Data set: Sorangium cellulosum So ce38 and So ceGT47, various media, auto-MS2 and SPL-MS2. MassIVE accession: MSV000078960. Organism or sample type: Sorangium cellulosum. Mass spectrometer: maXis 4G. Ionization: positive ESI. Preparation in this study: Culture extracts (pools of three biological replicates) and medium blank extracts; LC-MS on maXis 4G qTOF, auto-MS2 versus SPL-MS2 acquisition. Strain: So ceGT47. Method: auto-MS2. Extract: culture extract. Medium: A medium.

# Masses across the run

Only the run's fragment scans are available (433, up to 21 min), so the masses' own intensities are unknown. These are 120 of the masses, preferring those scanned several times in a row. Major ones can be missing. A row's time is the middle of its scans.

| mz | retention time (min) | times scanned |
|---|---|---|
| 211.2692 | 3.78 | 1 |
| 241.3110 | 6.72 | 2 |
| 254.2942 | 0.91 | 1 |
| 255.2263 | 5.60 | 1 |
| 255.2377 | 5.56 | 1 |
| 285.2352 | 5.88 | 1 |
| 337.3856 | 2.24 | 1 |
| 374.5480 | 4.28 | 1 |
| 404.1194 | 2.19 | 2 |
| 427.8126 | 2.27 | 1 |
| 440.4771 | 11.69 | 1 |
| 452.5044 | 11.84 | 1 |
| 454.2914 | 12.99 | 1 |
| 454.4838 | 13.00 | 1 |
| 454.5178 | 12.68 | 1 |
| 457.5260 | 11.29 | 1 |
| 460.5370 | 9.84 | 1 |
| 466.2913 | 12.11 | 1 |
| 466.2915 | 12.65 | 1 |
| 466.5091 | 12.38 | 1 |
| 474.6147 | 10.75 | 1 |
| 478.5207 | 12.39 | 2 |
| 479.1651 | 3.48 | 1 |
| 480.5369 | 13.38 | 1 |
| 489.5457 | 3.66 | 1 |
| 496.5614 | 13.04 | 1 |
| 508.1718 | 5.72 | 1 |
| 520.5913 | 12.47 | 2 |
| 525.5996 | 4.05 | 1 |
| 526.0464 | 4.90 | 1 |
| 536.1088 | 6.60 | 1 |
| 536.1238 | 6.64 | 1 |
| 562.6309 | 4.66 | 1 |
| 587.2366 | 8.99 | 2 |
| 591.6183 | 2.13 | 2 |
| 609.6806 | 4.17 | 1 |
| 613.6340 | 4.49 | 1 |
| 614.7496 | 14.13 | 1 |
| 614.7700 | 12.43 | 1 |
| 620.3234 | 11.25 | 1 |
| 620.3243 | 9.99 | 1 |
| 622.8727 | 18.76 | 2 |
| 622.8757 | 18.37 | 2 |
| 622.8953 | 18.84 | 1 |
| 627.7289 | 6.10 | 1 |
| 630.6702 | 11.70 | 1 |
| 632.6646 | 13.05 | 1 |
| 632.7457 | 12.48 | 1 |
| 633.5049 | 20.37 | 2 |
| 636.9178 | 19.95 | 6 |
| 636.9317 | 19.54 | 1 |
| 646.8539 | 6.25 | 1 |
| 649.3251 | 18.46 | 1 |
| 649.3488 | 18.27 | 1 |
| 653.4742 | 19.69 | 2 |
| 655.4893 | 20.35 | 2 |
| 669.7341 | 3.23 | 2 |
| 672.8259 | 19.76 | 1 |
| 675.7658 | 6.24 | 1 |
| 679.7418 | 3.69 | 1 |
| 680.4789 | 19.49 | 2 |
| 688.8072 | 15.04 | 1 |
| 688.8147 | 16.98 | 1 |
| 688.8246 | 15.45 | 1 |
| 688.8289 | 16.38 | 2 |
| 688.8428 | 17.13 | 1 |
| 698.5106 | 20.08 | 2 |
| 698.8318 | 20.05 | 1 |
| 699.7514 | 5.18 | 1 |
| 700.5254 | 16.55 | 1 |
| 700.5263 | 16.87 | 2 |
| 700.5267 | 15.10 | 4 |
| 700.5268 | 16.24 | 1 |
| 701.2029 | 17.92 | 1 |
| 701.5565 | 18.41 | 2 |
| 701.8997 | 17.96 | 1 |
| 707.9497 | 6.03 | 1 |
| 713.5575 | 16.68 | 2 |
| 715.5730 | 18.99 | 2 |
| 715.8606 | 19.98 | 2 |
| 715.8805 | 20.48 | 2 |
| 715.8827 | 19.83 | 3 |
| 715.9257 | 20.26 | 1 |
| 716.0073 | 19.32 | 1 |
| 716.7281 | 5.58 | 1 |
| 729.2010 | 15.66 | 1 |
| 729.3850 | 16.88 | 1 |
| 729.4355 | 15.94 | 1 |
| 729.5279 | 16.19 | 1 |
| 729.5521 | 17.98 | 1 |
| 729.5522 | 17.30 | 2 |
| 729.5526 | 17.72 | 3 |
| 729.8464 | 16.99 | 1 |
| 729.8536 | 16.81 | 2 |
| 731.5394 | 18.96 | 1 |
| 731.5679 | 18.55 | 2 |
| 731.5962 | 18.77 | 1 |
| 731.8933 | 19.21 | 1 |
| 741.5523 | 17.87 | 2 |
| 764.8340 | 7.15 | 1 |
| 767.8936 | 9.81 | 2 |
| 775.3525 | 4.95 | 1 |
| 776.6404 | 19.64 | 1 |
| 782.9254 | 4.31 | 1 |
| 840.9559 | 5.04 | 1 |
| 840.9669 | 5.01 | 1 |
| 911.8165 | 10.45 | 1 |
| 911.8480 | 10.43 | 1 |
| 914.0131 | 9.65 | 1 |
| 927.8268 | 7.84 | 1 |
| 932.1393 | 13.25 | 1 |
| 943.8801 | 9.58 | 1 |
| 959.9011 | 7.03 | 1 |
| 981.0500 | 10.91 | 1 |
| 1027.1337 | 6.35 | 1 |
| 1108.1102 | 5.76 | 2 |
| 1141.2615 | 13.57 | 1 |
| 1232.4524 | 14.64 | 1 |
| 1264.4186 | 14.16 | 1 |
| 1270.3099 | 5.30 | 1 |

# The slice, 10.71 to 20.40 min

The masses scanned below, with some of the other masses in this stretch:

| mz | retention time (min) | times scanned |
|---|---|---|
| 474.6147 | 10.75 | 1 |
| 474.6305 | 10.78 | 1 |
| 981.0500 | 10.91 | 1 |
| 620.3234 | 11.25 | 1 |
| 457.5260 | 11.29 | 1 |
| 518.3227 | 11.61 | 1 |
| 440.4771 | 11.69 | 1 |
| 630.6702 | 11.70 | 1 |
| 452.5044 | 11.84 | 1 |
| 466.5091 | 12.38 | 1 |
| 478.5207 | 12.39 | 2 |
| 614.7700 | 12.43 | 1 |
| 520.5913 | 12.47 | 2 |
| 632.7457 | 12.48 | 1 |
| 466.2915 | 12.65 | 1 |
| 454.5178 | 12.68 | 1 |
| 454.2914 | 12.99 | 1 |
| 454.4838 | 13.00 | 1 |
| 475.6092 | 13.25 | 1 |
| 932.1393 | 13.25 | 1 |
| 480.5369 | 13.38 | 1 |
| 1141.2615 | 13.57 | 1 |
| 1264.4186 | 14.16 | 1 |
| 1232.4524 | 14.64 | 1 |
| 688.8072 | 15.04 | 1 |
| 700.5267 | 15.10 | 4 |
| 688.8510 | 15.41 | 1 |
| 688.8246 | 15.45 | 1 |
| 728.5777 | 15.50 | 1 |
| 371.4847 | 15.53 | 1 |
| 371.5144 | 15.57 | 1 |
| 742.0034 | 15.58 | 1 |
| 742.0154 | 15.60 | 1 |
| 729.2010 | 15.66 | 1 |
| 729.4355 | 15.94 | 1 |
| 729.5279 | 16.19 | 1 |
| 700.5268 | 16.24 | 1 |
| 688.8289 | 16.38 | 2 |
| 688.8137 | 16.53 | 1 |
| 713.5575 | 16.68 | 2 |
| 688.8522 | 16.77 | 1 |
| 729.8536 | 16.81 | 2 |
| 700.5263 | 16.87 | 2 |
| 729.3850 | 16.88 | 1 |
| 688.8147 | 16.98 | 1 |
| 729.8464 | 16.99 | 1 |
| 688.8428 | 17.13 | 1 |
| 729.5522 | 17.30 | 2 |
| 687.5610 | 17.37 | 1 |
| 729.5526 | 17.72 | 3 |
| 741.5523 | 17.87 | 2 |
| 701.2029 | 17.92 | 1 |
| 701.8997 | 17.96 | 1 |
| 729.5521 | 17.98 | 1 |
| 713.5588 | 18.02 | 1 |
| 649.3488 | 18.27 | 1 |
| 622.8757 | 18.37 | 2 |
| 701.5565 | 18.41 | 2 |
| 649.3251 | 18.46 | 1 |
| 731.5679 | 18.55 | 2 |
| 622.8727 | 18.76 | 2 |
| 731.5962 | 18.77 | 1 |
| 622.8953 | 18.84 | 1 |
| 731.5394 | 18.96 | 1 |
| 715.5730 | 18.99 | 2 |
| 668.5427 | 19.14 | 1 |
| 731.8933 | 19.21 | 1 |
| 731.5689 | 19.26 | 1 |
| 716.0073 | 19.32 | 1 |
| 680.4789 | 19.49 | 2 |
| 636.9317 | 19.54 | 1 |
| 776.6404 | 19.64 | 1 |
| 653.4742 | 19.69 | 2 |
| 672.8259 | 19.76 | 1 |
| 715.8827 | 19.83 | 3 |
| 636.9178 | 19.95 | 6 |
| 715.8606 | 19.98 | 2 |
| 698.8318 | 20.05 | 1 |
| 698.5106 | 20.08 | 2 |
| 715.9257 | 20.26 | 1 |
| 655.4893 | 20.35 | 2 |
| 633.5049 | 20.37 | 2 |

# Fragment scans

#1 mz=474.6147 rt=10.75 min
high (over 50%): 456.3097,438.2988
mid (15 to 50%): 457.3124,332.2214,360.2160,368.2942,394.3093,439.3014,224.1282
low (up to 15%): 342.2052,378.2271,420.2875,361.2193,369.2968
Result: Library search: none. No confident formula.

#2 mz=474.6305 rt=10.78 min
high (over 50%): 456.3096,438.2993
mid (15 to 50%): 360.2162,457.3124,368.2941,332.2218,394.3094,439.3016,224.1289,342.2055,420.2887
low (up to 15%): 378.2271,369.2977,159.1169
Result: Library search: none. No confident formula. Fragments with one fitting formula: 159.1169 C12H15+.

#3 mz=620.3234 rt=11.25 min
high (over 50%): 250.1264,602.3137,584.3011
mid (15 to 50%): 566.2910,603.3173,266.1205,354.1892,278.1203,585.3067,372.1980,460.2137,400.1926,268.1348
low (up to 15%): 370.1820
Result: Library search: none. No confident formula. Neutral losses: H2O to 602.3137, 2 H2O to 584.3011, 3 H2O to 566.2910.

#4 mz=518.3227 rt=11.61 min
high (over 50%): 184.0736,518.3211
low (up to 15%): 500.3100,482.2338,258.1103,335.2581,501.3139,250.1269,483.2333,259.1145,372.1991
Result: Tentatively the lipid LPC 18:3 (C26H48NO7P, [M+H]+).
Fragment ions: 518.3211 C26H49NO7P+ precursor; 500.3100 C26H47NO6P+; 335.2581 C21H35O3+; 258.1103 C8H21NO6P+; 184.0736 C5H15NO4P+

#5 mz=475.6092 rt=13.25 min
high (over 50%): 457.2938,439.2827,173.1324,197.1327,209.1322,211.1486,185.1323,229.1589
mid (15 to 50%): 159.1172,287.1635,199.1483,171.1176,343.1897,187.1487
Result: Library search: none. No confident formula. Fragments with one fitting formula: 173.1324 C13H17+, 171.1176 C13H15+, 159.1172 C12H15+.

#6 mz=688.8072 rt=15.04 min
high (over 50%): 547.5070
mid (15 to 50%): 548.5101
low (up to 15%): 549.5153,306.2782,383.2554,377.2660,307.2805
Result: Likely inorganic or metal-containing ion.

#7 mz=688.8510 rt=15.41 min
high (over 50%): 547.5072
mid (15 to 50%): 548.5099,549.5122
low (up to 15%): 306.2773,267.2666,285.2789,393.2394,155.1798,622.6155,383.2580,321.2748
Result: Likely inorganic or metal-containing ion.

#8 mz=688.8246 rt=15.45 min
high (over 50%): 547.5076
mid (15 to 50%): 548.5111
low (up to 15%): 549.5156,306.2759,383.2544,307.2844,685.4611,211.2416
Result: Likely inorganic or metal-containing ion.

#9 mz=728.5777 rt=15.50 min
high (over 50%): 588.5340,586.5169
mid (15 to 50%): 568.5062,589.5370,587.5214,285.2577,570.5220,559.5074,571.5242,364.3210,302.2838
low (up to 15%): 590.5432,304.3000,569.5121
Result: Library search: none. Formula candidates: C45H78NO6+ 0.43.

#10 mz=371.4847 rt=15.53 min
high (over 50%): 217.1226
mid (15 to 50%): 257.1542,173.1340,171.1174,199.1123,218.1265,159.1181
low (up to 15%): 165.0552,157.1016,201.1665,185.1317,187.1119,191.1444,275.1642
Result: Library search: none. No confident formula. Fragments with one fitting formula: 171.1174 C13H15+, 157.1016 C12H13+.

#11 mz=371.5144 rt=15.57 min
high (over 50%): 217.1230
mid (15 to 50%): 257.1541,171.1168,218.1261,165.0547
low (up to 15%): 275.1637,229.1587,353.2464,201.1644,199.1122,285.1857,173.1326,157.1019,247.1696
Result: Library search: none. No confident formula. Fragments with one fitting formula: 171.1168 C13H15+, 157.1019 C12H13+.

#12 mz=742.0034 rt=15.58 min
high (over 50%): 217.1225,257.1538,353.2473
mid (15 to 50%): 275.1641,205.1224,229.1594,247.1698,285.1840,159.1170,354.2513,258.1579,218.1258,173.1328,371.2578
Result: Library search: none. No confident formula. Fragments with one fitting formula: 173.1328 C13H17+, 159.1170 C12H15+.

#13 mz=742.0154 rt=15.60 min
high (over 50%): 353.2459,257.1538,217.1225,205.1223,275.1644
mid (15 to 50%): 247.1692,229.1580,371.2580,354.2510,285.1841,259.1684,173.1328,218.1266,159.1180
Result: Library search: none. No confident formula. Fragments with one fitting formula: 173.1328 C13H17+, 159.1180 C12H15+.

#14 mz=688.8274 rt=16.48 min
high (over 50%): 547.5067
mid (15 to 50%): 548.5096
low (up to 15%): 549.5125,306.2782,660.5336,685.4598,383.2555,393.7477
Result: Likely inorganic or metal-containing ion.

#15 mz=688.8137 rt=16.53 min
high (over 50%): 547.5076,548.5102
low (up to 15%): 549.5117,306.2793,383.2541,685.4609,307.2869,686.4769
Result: Likely inorganic or metal-containing ion.

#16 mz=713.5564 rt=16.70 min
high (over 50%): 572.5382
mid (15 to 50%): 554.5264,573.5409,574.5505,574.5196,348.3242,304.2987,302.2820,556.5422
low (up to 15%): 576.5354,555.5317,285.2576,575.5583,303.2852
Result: Likely formula C40H77N2O6P ([M+H]+, ion C40H78N2O6P+). Likely class: Organic phosphoric acids and derivatives.
Fragment ions: 576.5354 C37H70NO3+; 574.5196 C37H68NO3+; 572.5382 C38H70NO2+; 348.3242 C23H42NO+; 304.2987 C21H38N+; 285.2576 C21H33+

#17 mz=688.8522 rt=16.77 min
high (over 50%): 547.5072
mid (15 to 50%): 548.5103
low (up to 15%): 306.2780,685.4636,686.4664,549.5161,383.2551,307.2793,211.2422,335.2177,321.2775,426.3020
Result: Likely inorganic or metal-containing ion.

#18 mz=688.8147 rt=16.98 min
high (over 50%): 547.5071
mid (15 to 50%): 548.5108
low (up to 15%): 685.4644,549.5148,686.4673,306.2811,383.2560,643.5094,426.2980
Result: Likely inorganic or metal-containing ion.

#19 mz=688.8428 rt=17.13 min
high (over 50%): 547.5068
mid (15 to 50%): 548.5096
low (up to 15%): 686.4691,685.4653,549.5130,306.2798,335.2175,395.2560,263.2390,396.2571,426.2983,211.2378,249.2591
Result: Likely inorganic or metal-containing ion.

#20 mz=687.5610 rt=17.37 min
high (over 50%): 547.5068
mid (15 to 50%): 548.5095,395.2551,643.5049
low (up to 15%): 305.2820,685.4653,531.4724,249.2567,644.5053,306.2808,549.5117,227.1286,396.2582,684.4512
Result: Likely inorganic or metal-containing ion.

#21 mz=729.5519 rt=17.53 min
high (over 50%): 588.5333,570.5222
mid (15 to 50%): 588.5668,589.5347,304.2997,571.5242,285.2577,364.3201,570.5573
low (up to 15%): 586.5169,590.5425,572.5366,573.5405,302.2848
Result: Tentatively the lipid PE-Cer 38:3;O3 (C40H77N2O7P, [M+H]+).
Fragment ions: 588.5333 C38H70NO3+; 586.5169 C38H68NO3+; 570.5222 C38H68NO2+; 364.3201 C23H42NO2+; 304.2997 C21H38N+; 302.2848 C21H36N+; 285.2577 C21H33+

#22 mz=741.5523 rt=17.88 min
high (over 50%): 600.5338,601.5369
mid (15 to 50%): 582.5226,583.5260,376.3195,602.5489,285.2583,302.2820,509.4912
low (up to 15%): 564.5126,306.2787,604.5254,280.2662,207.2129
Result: Best ion formula, uncertain: C41H78N2O7P+.
Fragment ions: 602.5489 C39H72NO3+; 600.5338 C39H70NO3+; 582.5226 C39H68NO2+; 509.4912 C33H65O3+; 376.3195 C24H42NO2+; 306.2787 C20H36NO+; 285.2583 C21H33+

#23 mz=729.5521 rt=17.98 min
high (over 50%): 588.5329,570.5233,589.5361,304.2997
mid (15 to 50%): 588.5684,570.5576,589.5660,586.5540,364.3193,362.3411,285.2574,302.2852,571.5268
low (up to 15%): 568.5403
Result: Tentatively the lipid PE-Cer 38:3;O3 (C40H77N2O7P, [M+H]+).
Fragment ions: 588.5684 C39H74NO2+; 588.5329 C38H70NO3+; 586.5540 C39H72NO2+; 570.5233 C38H68NO2+; 364.3193 C23H42NO2+; 362.3411 C24H44NO+; 304.2997 C21H38N+; 302.2852 C21H36N+; 285.2574 C21H33+

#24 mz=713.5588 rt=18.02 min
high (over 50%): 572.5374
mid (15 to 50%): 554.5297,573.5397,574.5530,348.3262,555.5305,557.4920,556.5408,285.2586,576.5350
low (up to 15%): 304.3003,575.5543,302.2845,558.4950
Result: Ion formula C40H78N2O6P+; adduct and structure open. Likely class: Organic phosphoric acids and derivatives.
Fragment ions: 576.5350 C37H70NO3+; 574.5530 C38H72NO2+; 554.5297 C38H68NO+; 348.3262 C23H42NO+; 304.3003 C21H38N+; 302.2845 C21H36N+; 285.2586 C21H33+

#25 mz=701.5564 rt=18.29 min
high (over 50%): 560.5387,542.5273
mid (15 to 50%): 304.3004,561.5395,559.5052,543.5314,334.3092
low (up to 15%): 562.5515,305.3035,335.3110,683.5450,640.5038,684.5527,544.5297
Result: Tentatively the lipid PE-Cer 37:2;O2 (C39H77N2O6P, [M+H]+).
Fragment ions: 683.5450 C39H76N2O5P+; 640.5038 C37H71NO5P+; 560.5387 C37H70NO2+; 542.5273 C37H68NO+; 334.3092 C22H40NO+; 304.3004 C21H38N+

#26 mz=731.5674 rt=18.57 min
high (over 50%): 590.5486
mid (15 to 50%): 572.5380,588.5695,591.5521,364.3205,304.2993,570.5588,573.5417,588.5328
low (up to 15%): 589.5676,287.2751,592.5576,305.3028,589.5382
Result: Tentatively the lipid PE-Cer 38:2;O3 (C40H79N2O7P, [M+H]+).
Fragment ions: 590.5486 C38H72NO3+; 588.5695 C39H74NO2+; 588.5328 C38H70NO3+; 572.5380 C38H70NO2+; 570.5588 C39H72NO+; 364.3205 C23H42NO2+; 304.2993 C21H38N+; 287.2751 C21H35+

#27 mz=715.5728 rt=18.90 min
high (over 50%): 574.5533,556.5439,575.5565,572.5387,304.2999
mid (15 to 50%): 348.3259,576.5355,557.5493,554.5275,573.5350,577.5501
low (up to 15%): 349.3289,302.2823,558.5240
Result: Tentatively the lipid PE-Cer 38:2;O2 (C40H79N2O6P, [M+H]+).
Fragment ions: 576.5355 C37H70NO3+; 574.5533 C38H72NO2+; 572.5387 C38H70NO2+; 558.5240 C37H68NO2+; 556.5439 C38H70NO+; 554.5275 C38H68NO+; 348.3259 C23H42NO+; 304.2999 C21H38N+; 302.2823 C21H36N+

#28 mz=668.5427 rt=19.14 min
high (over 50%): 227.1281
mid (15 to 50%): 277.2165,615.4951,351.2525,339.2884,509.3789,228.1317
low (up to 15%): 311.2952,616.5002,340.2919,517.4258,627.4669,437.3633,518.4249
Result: Best ion formula, uncertain: C39H74NO7+.
Fragment ions: 615.4951 C39H67O5+; 437.3633 C27H49O4+; 351.2525 C21H35O4+; 339.2884 C21H39O3+; 311.2952 C20H39O2+; 277.2165 C18H29O2+; 227.1281 C12H19O4+

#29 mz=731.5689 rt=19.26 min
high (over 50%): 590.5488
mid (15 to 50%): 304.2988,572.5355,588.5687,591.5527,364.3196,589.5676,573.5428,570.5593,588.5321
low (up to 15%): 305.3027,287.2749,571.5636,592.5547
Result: Tentatively the lipid PE-Cer 38:2;O3 (C40H79N2O7P, [M+H]+).
Fragment ions: 590.5488 C38H72NO3+; 588.5687 C39H74NO2+; 571.5636 C36H75O4+; 570.5593 C39H72NO+; 364.3196 C23H42NO2+; 304.2988 C21H38N+; 287.2749 C21H35+

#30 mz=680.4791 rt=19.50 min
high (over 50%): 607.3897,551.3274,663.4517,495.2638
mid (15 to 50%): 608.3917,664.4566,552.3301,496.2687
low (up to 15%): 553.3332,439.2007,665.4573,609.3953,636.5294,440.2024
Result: Likely Tris(2,4-di-tert-butylphenyl)phosphate, CC(C)(C)c1ccc(OP(=O)(Oc2ccc(C(C)(C)C)cc2C(C)(C)C)Oc2ccc(C(C)(C)C)cc2C(C)(C)C)c(C(C)(C)C)c1 (C42H63O4P, [M+NH4]+). Likely class: Organic phosphoric acids and derivatives.
Fragment ions: 663.4517 C42H64O4P+; 607.3897 C38H56O4P+; 551.3274 C34H48O4P+; 495.2638 C30H40O4P+; 439.2007 C26H32O4P+
Candidates for C42H63O4P [M+NH4]+, with the chance of each: Tris(2,4-di-tert-butylphenyl)phosphate, CC(C)(C)c1ccc(OP(=O)(Oc2ccc(C(C)(C)C)cc2C(C)(C)C)Oc2ccc(C(C)(C)C)cc2C(C)(C)C)c(C(C)(C)C)c1 (74%); other (26%)

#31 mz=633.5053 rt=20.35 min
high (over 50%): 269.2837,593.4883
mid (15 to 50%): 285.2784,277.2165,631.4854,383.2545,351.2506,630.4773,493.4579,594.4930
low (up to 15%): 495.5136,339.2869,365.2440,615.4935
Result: Best ion formula, uncertain: C39H69O6+.
Fragment ions: 615.4935 C39H67O5+; 493.4579 C32H61O3+; 351.2506 C21H35O4+; 339.2869 C21H39O3+; 285.2784 C18H37O2+; 277.2165 C18H29O2+; 269.2837 C18H37O+

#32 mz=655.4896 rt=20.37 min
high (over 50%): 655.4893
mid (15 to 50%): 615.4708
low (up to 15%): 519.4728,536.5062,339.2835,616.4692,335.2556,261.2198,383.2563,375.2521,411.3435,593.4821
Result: Best ion formula, uncertain: C39H68NaO6+. A better scan would help confirm this.

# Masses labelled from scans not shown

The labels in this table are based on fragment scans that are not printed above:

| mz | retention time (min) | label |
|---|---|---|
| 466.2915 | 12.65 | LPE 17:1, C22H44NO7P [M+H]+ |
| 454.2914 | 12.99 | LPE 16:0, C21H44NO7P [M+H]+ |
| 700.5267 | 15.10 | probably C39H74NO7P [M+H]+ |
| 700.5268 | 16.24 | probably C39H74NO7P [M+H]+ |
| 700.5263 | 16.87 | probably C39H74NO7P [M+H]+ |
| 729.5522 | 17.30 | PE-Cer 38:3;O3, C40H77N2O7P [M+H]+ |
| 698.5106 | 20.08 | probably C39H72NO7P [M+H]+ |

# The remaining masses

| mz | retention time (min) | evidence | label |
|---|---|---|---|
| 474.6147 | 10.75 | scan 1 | unknown |
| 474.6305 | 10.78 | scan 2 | unknown |
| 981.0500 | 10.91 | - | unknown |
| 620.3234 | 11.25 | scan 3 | unknown |
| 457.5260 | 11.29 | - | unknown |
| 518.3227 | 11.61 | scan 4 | tentatively LPC 18:3, C26H48NO7P [M+H]+ |
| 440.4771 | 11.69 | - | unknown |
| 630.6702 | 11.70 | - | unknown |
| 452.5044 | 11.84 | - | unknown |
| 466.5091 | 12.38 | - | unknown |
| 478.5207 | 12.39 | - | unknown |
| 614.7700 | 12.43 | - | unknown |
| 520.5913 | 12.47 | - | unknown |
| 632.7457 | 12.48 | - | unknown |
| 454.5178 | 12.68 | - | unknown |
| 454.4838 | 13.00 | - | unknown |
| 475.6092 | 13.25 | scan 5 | unknown |
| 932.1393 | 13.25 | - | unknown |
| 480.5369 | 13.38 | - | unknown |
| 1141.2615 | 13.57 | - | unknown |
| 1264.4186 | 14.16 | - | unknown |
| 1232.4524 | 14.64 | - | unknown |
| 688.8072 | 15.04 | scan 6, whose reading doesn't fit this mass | unknown |
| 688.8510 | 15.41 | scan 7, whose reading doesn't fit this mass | unknown |
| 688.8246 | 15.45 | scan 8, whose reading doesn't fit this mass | unknown |
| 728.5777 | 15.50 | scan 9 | unknown |
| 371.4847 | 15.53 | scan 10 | unknown |
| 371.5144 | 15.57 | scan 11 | unknown |
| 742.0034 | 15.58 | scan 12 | unknown |
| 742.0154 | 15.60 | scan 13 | unknown |
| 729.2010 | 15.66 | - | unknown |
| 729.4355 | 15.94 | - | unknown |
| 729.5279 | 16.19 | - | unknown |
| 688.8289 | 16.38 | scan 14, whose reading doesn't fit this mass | unknown |
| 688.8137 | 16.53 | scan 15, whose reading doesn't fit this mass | unknown |
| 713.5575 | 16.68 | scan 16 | probably C40H77N2O6P [M+H]+ |
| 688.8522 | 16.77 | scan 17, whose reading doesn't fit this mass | unknown |
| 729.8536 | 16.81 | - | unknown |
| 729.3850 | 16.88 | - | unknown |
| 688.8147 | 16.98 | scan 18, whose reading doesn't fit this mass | unknown |
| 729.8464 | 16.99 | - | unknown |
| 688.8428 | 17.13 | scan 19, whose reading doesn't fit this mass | unknown |
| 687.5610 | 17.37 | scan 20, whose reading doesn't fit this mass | unknown |
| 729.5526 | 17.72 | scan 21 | tentatively PE-Cer 38:3;O3, C40H77N2O7P [M+H]+ |
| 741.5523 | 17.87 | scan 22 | tentatively C41H78N2O7P+ |
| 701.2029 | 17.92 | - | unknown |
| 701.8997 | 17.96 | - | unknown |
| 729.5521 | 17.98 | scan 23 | tentatively PE-Cer 38:3;O3, C40H77N2O7P [M+H]+ |
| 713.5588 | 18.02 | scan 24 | C40H78N2O6P+ |
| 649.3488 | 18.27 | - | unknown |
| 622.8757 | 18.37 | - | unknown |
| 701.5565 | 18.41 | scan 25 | tentatively PE-Cer 37:2;O2, C39H77N2O6P [M+H]+ |
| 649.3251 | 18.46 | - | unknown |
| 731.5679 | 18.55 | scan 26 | tentatively PE-Cer 38:2;O3, C40H79N2O7P [M+H]+ |
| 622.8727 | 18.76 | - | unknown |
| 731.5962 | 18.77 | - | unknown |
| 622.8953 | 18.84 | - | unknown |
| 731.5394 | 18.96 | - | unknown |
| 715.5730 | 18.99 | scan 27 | tentatively PE-Cer 38:2;O2, C40H79N2O6P [M+H]+ |
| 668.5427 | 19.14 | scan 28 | tentatively C39H74NO7+ |
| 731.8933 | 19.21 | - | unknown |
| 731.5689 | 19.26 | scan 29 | tentatively PE-Cer 38:2;O3, C40H79N2O7P [M+H]+ |
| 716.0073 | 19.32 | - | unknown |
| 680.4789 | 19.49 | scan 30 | likely Tris(2,4-di-tert-butylphenyl)phosphate, C42H63O4P [M+NH4]+, usually a lab contaminant |
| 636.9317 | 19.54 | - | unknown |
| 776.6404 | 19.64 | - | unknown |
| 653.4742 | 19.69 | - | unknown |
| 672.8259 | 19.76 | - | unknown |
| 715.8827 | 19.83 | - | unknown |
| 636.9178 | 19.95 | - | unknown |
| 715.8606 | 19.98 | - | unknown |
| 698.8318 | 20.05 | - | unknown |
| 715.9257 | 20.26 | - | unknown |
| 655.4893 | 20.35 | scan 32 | tentatively C39H68NaO6+ |
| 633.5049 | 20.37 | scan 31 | tentatively C39H69O6+ |